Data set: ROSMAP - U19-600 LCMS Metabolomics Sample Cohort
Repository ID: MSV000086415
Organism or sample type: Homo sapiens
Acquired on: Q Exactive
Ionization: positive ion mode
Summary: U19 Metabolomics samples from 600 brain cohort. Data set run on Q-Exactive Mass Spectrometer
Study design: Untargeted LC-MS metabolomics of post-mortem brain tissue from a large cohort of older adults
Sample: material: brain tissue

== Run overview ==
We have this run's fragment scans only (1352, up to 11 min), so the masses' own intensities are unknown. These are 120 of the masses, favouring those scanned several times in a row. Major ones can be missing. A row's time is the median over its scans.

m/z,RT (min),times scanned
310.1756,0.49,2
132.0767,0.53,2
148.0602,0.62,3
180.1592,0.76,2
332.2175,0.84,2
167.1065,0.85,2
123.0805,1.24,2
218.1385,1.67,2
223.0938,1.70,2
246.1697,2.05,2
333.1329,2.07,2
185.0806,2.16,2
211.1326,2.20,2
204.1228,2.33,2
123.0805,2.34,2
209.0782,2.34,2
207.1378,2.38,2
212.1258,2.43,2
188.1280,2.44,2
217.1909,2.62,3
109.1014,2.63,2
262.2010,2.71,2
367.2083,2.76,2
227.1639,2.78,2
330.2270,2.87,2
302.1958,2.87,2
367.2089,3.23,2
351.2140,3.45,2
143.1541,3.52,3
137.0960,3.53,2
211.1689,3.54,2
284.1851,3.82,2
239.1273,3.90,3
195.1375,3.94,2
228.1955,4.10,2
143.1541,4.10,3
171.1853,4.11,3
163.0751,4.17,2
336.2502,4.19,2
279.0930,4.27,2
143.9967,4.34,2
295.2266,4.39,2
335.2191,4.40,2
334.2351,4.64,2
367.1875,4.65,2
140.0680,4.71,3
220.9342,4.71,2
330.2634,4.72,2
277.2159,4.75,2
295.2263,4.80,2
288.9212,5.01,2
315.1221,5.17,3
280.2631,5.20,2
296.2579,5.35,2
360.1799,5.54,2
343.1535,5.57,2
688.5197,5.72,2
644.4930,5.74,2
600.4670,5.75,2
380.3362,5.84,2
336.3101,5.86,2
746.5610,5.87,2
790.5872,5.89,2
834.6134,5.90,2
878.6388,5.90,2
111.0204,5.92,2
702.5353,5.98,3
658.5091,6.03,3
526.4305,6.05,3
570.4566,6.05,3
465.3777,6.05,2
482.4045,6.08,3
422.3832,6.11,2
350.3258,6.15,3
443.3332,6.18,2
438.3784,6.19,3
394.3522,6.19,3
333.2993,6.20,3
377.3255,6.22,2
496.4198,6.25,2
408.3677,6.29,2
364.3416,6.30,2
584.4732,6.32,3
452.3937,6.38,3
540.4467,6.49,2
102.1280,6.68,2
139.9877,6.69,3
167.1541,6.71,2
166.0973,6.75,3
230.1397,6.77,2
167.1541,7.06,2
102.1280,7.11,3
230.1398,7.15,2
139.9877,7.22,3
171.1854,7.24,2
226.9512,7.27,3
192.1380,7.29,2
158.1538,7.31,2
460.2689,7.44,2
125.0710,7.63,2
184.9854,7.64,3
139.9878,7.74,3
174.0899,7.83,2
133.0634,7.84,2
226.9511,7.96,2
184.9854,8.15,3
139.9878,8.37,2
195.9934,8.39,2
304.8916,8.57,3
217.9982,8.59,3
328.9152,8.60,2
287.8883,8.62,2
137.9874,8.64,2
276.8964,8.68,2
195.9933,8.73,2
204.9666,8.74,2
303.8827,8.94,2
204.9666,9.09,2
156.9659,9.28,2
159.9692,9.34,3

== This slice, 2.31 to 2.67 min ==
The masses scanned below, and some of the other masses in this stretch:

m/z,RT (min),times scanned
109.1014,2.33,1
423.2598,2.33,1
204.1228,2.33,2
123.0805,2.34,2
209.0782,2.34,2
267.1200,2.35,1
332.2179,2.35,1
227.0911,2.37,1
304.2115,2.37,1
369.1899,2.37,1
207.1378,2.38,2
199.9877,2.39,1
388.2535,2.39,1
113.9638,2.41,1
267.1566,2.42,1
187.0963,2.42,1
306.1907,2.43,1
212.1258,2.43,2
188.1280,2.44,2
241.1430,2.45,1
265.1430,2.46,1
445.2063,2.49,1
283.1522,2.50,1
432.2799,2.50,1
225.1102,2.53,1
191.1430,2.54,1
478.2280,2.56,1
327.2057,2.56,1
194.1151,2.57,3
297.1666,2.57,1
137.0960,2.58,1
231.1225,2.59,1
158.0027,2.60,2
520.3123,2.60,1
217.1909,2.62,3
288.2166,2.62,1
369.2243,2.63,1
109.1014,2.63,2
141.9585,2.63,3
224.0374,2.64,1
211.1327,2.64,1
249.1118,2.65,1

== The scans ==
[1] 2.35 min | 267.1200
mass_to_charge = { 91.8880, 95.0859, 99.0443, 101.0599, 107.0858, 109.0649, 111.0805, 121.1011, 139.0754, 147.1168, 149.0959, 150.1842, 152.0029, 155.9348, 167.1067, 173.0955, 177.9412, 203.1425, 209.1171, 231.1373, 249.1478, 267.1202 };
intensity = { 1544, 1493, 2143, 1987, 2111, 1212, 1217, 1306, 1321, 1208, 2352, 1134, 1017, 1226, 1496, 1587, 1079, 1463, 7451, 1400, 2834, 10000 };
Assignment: C12H20NaO5+; most likely C12H20O5 as [M+Na]+. No structure assigned. This scan alone may not settle the call. Confidence 0.70.
Peak formulas, by exact mass:
  95.0859 C7H11+ loss of C5H9NaO5
  99.0443 C5H7O2+ loss of C7H13NaO3
  101.0599 C5H9O2+ loss of C7H11NaO3
  107.0858 C8H11+ loss of C4H9NaO5
  109.0649 C7H9O+ loss of C5H11NaO4
  111.0805 C7H11O+ loss of C5H9NaO4
  121.1011 C9H13+ loss of C3H7NaO5
  139.0754 C8H11O2+ loss of C4H9NaO3
  147.1168 C11H15+
  149.0959 C10H13O+
  167.1067 C10H15O2+ loss of C2H5NaO3
  173.0955 C12H13O+
  209.1171 C12H17O3+
  267.1202 C12H20NaO5+ precursor

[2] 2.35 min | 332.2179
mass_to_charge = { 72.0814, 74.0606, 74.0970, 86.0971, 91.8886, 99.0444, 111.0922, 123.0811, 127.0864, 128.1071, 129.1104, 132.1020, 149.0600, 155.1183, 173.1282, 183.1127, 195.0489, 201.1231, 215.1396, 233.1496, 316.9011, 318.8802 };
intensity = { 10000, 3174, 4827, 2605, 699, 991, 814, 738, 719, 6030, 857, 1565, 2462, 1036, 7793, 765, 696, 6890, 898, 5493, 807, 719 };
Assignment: C15H30N3O5+; most likely C15H29N3O5 as [M+H]+. No structure assigned. Confidence 0.76.
Peak formulas, by exact mass:
  72.0814 C4H10N+
  74.0606 C3H8NO+
  74.0970 C4H12N+
  86.0971 C5H12N+
  99.0444 C5H7O2+
  111.0922 C6H11N2+
  123.0811 C8H11O+
  127.0864 C6H11N2O+
  128.1071 C7H14NO+
  132.1020 C6H14NO2+
  149.0600 C9H9O2+
  155.1183 C8H15N2O+ loss of C7H15NO4
  173.1282 C8H17N2O2+ loss of C7H13NO3
  183.1127 C9H15N2O2+ loss of C6H15NO3
  201.1231 C9H17N2O3+ loss of C6H13NO2
  215.1396 C10H19N2O3+ loss of C5H11NO2
  233.1496 C10H21N2O4+ loss of C5H9NO

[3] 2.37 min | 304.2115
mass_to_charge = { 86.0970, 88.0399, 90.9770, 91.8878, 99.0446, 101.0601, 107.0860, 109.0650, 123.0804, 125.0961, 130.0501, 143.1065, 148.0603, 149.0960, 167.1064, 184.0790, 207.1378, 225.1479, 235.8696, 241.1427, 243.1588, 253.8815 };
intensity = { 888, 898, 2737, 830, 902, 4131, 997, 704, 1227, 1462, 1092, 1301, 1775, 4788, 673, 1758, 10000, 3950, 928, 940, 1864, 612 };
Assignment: Best ion formula, uncertain: C15H30NO5+. Confidence 0.52.
Peak formulas, by exact mass:
  86.0970 C5H12N+
  88.0399 C3H6NO2+
  99.0446 C5H7O2+
  101.0601 C5H9O2+
  107.0860 C8H11+
  109.0650 C7H9O+
  123.0804 C8H11O+
  125.0961 C8H13O+ loss of C7H17NO4
  130.0501 C5H8NO3+ loss of C10H22O2
  143.1065 C8H15O2+ loss of C7H15NO3
  148.0603 C5H10NO4+ loss of C10H20O
  149.0960 C10H13O+
  167.1064 C10H15O2+
  207.1378 C13H19O2+
  225.1479 C13H21O3+
  243.1588 C13H23O4+ loss of C2H7NO

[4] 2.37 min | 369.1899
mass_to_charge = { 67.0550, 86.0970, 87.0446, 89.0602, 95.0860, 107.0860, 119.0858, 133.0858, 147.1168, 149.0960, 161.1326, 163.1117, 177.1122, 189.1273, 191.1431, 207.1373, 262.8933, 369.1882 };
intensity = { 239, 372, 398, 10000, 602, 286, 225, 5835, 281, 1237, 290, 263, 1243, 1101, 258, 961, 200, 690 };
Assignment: Best ion formula, uncertain: C19H29O7+. Another ion of the same compound would help confirm this. Confidence 0.85.
Peak formulas, by exact mass:
  89.0602 C4H9O2+
  95.0860 C7H11+
  133.0858 C6H13O3+
  149.0960 C10H13O+
  177.1122 C8H17O4+ loss of C11H12O3
  189.1273 C13H17O+ loss of C6H12O6
  207.1373 C13H19O2+ loss of C6H10O5
  369.1882 C19H29O7+ precursor

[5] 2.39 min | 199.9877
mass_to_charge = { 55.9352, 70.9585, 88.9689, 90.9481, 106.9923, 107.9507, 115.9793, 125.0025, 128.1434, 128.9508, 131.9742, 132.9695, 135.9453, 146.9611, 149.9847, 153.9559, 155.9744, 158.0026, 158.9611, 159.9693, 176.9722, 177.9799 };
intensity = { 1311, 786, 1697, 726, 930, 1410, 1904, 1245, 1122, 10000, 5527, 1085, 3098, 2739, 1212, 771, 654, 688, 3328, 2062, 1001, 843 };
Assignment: Reads as inorganic or metal-containing ion. Confidence 0.80.

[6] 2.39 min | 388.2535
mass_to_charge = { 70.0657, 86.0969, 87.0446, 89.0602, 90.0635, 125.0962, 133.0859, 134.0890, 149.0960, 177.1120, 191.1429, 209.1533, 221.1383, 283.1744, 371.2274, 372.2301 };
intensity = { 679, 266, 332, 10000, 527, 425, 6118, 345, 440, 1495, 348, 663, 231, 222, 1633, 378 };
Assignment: Likely Octaethylene glycol, OCCOCCOCCOCCOCCOCCOCCOCCO (C16H34O9, [M+NH4]+). Confidence 0.88. Likely class: Organooxygen compounds.
Peak formulas, by exact mass:
  89.0602 C4H9O2+ from *CCOCCO
  125.0962 C8H13O+
  133.0859 C6H13O3+ from *CCOCCOCCO
  149.0960 C10H13O+
  177.1120 C8H17O4+ from *CCOCCOCCOCCO
  209.1533 C13H21O2+
  371.2274 C16H35O9+ loss of NH3
Chance of each structure for C16H34O9 [M+NH4]+:
  88% Octaethylene glycol, OCCOCCOCCOCCOCCOCCOCCOCCO
  12% other

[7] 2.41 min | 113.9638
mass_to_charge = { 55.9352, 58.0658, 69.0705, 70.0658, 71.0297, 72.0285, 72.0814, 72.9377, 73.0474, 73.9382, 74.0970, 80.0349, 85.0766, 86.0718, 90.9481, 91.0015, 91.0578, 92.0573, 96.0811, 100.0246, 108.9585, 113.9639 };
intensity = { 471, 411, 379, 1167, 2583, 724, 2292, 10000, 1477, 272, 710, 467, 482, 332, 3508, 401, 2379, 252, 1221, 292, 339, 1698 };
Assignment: Likely iron adduct ion: FeC2H4NO+. Confidence 0.97.

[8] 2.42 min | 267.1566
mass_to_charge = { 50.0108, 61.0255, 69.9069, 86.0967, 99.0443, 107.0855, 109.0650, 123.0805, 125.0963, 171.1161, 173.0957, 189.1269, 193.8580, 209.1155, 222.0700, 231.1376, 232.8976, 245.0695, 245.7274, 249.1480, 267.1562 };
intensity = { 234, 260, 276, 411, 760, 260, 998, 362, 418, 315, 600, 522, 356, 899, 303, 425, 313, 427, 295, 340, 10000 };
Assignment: Losses from the precursor: H2O to 249.1480. By mass alone: 125.0963 C8H13O+, 99.0443 C5H7O2+, 86.0967 C5H12N+.

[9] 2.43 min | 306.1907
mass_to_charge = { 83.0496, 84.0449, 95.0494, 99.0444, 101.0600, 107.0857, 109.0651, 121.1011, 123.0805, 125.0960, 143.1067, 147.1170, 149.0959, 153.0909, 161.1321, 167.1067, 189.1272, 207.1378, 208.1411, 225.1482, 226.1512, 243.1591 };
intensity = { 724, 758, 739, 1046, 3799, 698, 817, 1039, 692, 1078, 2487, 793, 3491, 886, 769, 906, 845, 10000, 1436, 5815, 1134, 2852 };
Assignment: C14H28NO6+; most likely C14H24O6 as [M+NH4]+. No structure assigned. Confidence 0.87.
Peak formulas, by exact mass:
  83.0496 C5H7O+
  95.0494 C6H7O+
  99.0444 C5H7O2+
  101.0600 C5H9O2+
  107.0857 C8H11+
  109.0651 C7H9O+
  121.1011 C9H13+
  123.0805 C8H11O+
  125.0960 C8H13O+ loss of C6H15NO5
  143.1067 C8H15O2+ loss of C6H13NO4
  147.1170 C11H15+
  149.0959 C10H13O+
  153.0909 C9H13O2+
  161.1321 C12H17+
  167.1067 C10H15O2+
  189.1272 C13H17O+
  207.1378 C13H19O2+
  225.1482 C13H21O3+
  243.1591 C13H23O4+ loss of CH5NO2

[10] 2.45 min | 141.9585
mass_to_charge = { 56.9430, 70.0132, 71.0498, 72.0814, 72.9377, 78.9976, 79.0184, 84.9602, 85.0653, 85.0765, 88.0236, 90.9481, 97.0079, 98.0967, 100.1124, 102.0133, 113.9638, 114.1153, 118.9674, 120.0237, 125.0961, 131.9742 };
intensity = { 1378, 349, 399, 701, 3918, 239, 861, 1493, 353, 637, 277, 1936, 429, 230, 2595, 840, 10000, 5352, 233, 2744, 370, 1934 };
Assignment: Reads as inorganic or metal-containing ion. Confidence 0.80.

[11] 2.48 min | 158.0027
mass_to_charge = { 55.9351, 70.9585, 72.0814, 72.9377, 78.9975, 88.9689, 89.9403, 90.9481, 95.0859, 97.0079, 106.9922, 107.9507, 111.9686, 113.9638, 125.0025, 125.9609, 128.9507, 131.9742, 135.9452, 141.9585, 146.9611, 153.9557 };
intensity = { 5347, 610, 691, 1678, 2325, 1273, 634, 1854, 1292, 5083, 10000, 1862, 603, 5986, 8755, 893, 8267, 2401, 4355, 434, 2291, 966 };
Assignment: Likely iron adduct ion: FeC5H10O2+. This scan alone may not settle the call. Confidence 0.95.

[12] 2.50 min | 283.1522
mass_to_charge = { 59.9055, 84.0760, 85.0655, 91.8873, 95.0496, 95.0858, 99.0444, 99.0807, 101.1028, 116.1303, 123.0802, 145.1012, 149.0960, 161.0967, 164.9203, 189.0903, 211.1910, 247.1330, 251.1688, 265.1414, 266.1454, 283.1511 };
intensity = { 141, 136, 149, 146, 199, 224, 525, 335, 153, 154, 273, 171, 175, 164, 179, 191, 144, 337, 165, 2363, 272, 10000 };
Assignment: Best ion formula, uncertain: C13H24NaO5+. This scan alone may not settle the call. Confidence 0.76.
Peak formulas, by exact mass:
  85.0655 C5H9O+ loss of C8H15NaO4
  95.0496 C6H7O+
  95.0858 C7H11+ loss of C6H13NaO5
  99.0444 C5H7O2+ loss of C8H17NaO3
  99.0807 C6H11O+ loss of C7H13NaO4
  123.0802 C8H11O+
  145.1012 C11H13+
  149.0960 C10H13O+
  161.0967 C11H13O+
  265.1414 C13H22NaO4+ loss of H2O
  283.1511 C13H24NaO5+ precursor

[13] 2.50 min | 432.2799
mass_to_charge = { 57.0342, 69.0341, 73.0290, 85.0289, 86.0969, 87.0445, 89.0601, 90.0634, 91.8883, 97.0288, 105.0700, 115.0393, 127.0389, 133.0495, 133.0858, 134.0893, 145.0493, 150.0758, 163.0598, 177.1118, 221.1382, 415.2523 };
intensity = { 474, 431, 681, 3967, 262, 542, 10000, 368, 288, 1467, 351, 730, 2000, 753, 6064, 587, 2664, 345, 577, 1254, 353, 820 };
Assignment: Tentatively Nonaethylene glycol, OCCOCCOCCOCCOCCOCCOCCOCCOCCO (C18H38O10, [M+NH4]+). Confidence 0.67. Likely class: Organooxygen compounds.
Peak formulas, by exact mass:
  57.0342 C3H5O+
  69.0341 C4H5O+
  73.0290 C3H5O2+
  85.0289 C4H5O2+
  87.0445 C4H7O2+
  89.0601 C4H9O2+
  97.0288 C5H5O2+
  115.0393 C5H7O3+
  127.0389 C6H7O3+
  133.0495 C5H9O4+
  133.0858 C6H13O3+
  145.0493 C6H9O4+
  163.0598 C6H11O5+
  177.1118 C8H17O4+
Chance of each structure for C18H38O10 [M+NH4]+:
  67% Nonaethylene glycol, OCCOCCOCCOCCOCCOCCOCCOCCOCCO
  33% other

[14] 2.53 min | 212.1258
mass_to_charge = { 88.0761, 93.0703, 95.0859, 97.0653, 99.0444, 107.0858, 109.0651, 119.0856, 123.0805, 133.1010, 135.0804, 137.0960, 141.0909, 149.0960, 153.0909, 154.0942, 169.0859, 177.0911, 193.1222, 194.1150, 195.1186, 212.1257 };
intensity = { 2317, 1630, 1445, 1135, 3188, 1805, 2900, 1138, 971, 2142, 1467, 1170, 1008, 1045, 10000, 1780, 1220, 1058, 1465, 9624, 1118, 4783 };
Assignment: Ranked ion formulas (unconfirmed): C9H19NNaO3+ 0.13. Losses from the precursor: H2O to 194.1150. By mass alone: 88.0761 C4H10NO+.

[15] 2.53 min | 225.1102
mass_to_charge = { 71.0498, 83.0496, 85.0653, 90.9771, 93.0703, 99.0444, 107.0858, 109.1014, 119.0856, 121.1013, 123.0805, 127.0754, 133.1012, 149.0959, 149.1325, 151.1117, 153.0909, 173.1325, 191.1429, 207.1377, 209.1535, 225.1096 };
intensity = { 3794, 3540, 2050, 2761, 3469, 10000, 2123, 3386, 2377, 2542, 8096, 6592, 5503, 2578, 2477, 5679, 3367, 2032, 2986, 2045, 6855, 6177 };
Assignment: By mass alone: 151.1117 C10H15O+, 149.1325 C11H17+, 149.0959 C10H13O+, 133.1012 C10H13+, 127.0754 C7H11O2+, 123.0805 C8H11O+, 119.0856 C9H11+, 109.1014 C8H13+, 99.0444 C5H7O2+, 85.0653 C5H9O+, 83.0496 C5H7O+.

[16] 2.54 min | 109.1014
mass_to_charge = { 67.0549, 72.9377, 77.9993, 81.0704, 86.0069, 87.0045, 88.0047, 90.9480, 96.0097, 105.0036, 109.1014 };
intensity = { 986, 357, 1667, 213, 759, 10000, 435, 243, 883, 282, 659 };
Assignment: The ion is C8H13+. This scan alone may not settle the call. Some main peaks are unassigned, so the spectrum may be mixed.

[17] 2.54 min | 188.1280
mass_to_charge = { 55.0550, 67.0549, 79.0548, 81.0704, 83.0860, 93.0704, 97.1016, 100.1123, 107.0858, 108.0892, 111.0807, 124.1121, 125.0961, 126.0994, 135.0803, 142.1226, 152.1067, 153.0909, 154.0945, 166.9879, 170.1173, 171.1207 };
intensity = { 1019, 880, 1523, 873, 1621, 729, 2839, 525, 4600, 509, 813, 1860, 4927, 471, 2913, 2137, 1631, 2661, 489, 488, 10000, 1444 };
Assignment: Tentatively 9-amino-9-oxononanoic acid, NC(=O)CCCCCCCC(=O)O (C9H17NO3, [M+H]+). Confidence 0.51. Likely class: Fatty Acyls.
Peak formulas, by exact mass:
  55.0550 C4H7+ loss of C5H11NO3
  67.0549 C5H7+ loss of C4H11NO3
  79.0548 C6H7+
  81.0704 C6H9+ loss of C3H9NO3
  83.0860 C6H11+ loss of C3H7NO3
  93.0704 C7H9+
  97.1016 C7H13+ loss of C2H5NO3
  100.1123 C6H14N+ loss of C3H4O3
  107.0858 C8H11+
  111.0807 C7H11O+ loss of C2H7NO2
  124.1121 C8H14N+ loss of CH2O2 + H2O
  125.0961 C8H13O+ loss of CH5NO2
  135.0803 C9H11O+ loss of 2 H2O + NH3
  142.1226 C8H16NO+ loss of CH2O2
  152.1067 C9H14NO+ loss of 2 H2O
  153.0909 C9H13O2+ loss of H2O + NH3
  170.1173 C9H16NO2+ loss of H2O
Chance of each structure for C9H17NO3 [M+H]+:
  51% 9-amino-9-oxononanoic acid, NC(=O)CCCCCCCC(=O)O
  7% 8-amino-7-oxononanoic acid, CC(N)C(=O)CCCCCC(=O)O
  5% 8-amino-2-methyl-8-oxooctanoic acid, CC(CCCCCC(N)=O)C(=O)O
  37% other

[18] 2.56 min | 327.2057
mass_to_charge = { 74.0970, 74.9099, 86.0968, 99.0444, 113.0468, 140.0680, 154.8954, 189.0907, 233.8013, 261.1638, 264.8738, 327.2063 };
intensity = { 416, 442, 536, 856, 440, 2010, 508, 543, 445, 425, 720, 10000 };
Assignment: By mass alone: 99.0444 C5H7O2+, 86.0968 C5H12N+, 74.0970 C4H12N+.

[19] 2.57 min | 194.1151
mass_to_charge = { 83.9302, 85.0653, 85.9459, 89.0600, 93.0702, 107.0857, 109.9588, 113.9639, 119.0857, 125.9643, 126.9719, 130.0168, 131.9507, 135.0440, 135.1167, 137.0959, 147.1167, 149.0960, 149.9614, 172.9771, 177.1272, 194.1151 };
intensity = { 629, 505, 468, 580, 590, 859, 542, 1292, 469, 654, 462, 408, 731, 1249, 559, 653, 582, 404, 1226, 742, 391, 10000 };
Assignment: Reads as inorganic or metal-containing ion. This scan alone may not settle the call. Confidence 0.78.

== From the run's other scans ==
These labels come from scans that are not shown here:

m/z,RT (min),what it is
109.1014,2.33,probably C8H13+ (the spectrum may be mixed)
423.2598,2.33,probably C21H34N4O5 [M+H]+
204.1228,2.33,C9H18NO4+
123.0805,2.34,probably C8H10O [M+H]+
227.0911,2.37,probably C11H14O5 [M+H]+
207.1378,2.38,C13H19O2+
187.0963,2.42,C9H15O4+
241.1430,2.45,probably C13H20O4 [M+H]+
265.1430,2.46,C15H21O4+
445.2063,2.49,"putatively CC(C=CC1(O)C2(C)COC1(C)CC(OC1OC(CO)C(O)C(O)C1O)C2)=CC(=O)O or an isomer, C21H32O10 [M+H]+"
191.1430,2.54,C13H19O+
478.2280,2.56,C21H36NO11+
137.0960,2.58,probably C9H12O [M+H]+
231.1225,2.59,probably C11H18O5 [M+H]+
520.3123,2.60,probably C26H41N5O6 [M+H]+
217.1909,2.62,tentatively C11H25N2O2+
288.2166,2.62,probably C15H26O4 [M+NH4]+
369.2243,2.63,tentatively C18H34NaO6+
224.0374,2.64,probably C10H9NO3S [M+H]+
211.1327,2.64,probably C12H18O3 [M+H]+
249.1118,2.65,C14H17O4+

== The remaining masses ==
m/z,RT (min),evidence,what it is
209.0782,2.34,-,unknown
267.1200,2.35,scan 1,probably C12H20O5 [M+Na]+
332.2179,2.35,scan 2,probably C15H29N3O5 [M+H]+
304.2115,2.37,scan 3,tentatively C15H30NO5+
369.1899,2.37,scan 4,tentatively C19H29O7+
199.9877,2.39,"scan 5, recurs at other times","probably an inorganic or metal-containing ion (perhaps background, or a peak's tail)"
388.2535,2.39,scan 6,"likely Octaethylene glycol, C16H34O9 [M+NH4]+, usually a lab contaminant"
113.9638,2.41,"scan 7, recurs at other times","probably an iron adduct ion (perhaps background, or a peak's tail)"
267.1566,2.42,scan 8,unknown
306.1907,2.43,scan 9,probably C14H24O6 [M+NH4]+
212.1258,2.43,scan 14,unknown
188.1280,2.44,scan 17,"tentatively 9-amino-9-oxononanoic acid, C9H17NO3 [M+H]+"
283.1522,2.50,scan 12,tentatively C13H24NaO5+
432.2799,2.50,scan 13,"tentatively Nonaethylene glycol, C18H38O10 [M+NH4]+, usually a lab contaminant"
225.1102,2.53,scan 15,unknown
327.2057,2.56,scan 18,unknown
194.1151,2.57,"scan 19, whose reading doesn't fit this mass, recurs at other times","unknown (perhaps background, or a peak's tail)"
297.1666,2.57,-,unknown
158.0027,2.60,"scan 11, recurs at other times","probably an iron adduct ion (perhaps background, or a peak's tail)"
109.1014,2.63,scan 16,probably C8H13+ (the spectrum may be mixed)
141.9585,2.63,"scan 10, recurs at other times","probably an inorganic or metal-containing ion (perhaps background, or a peak's tail)"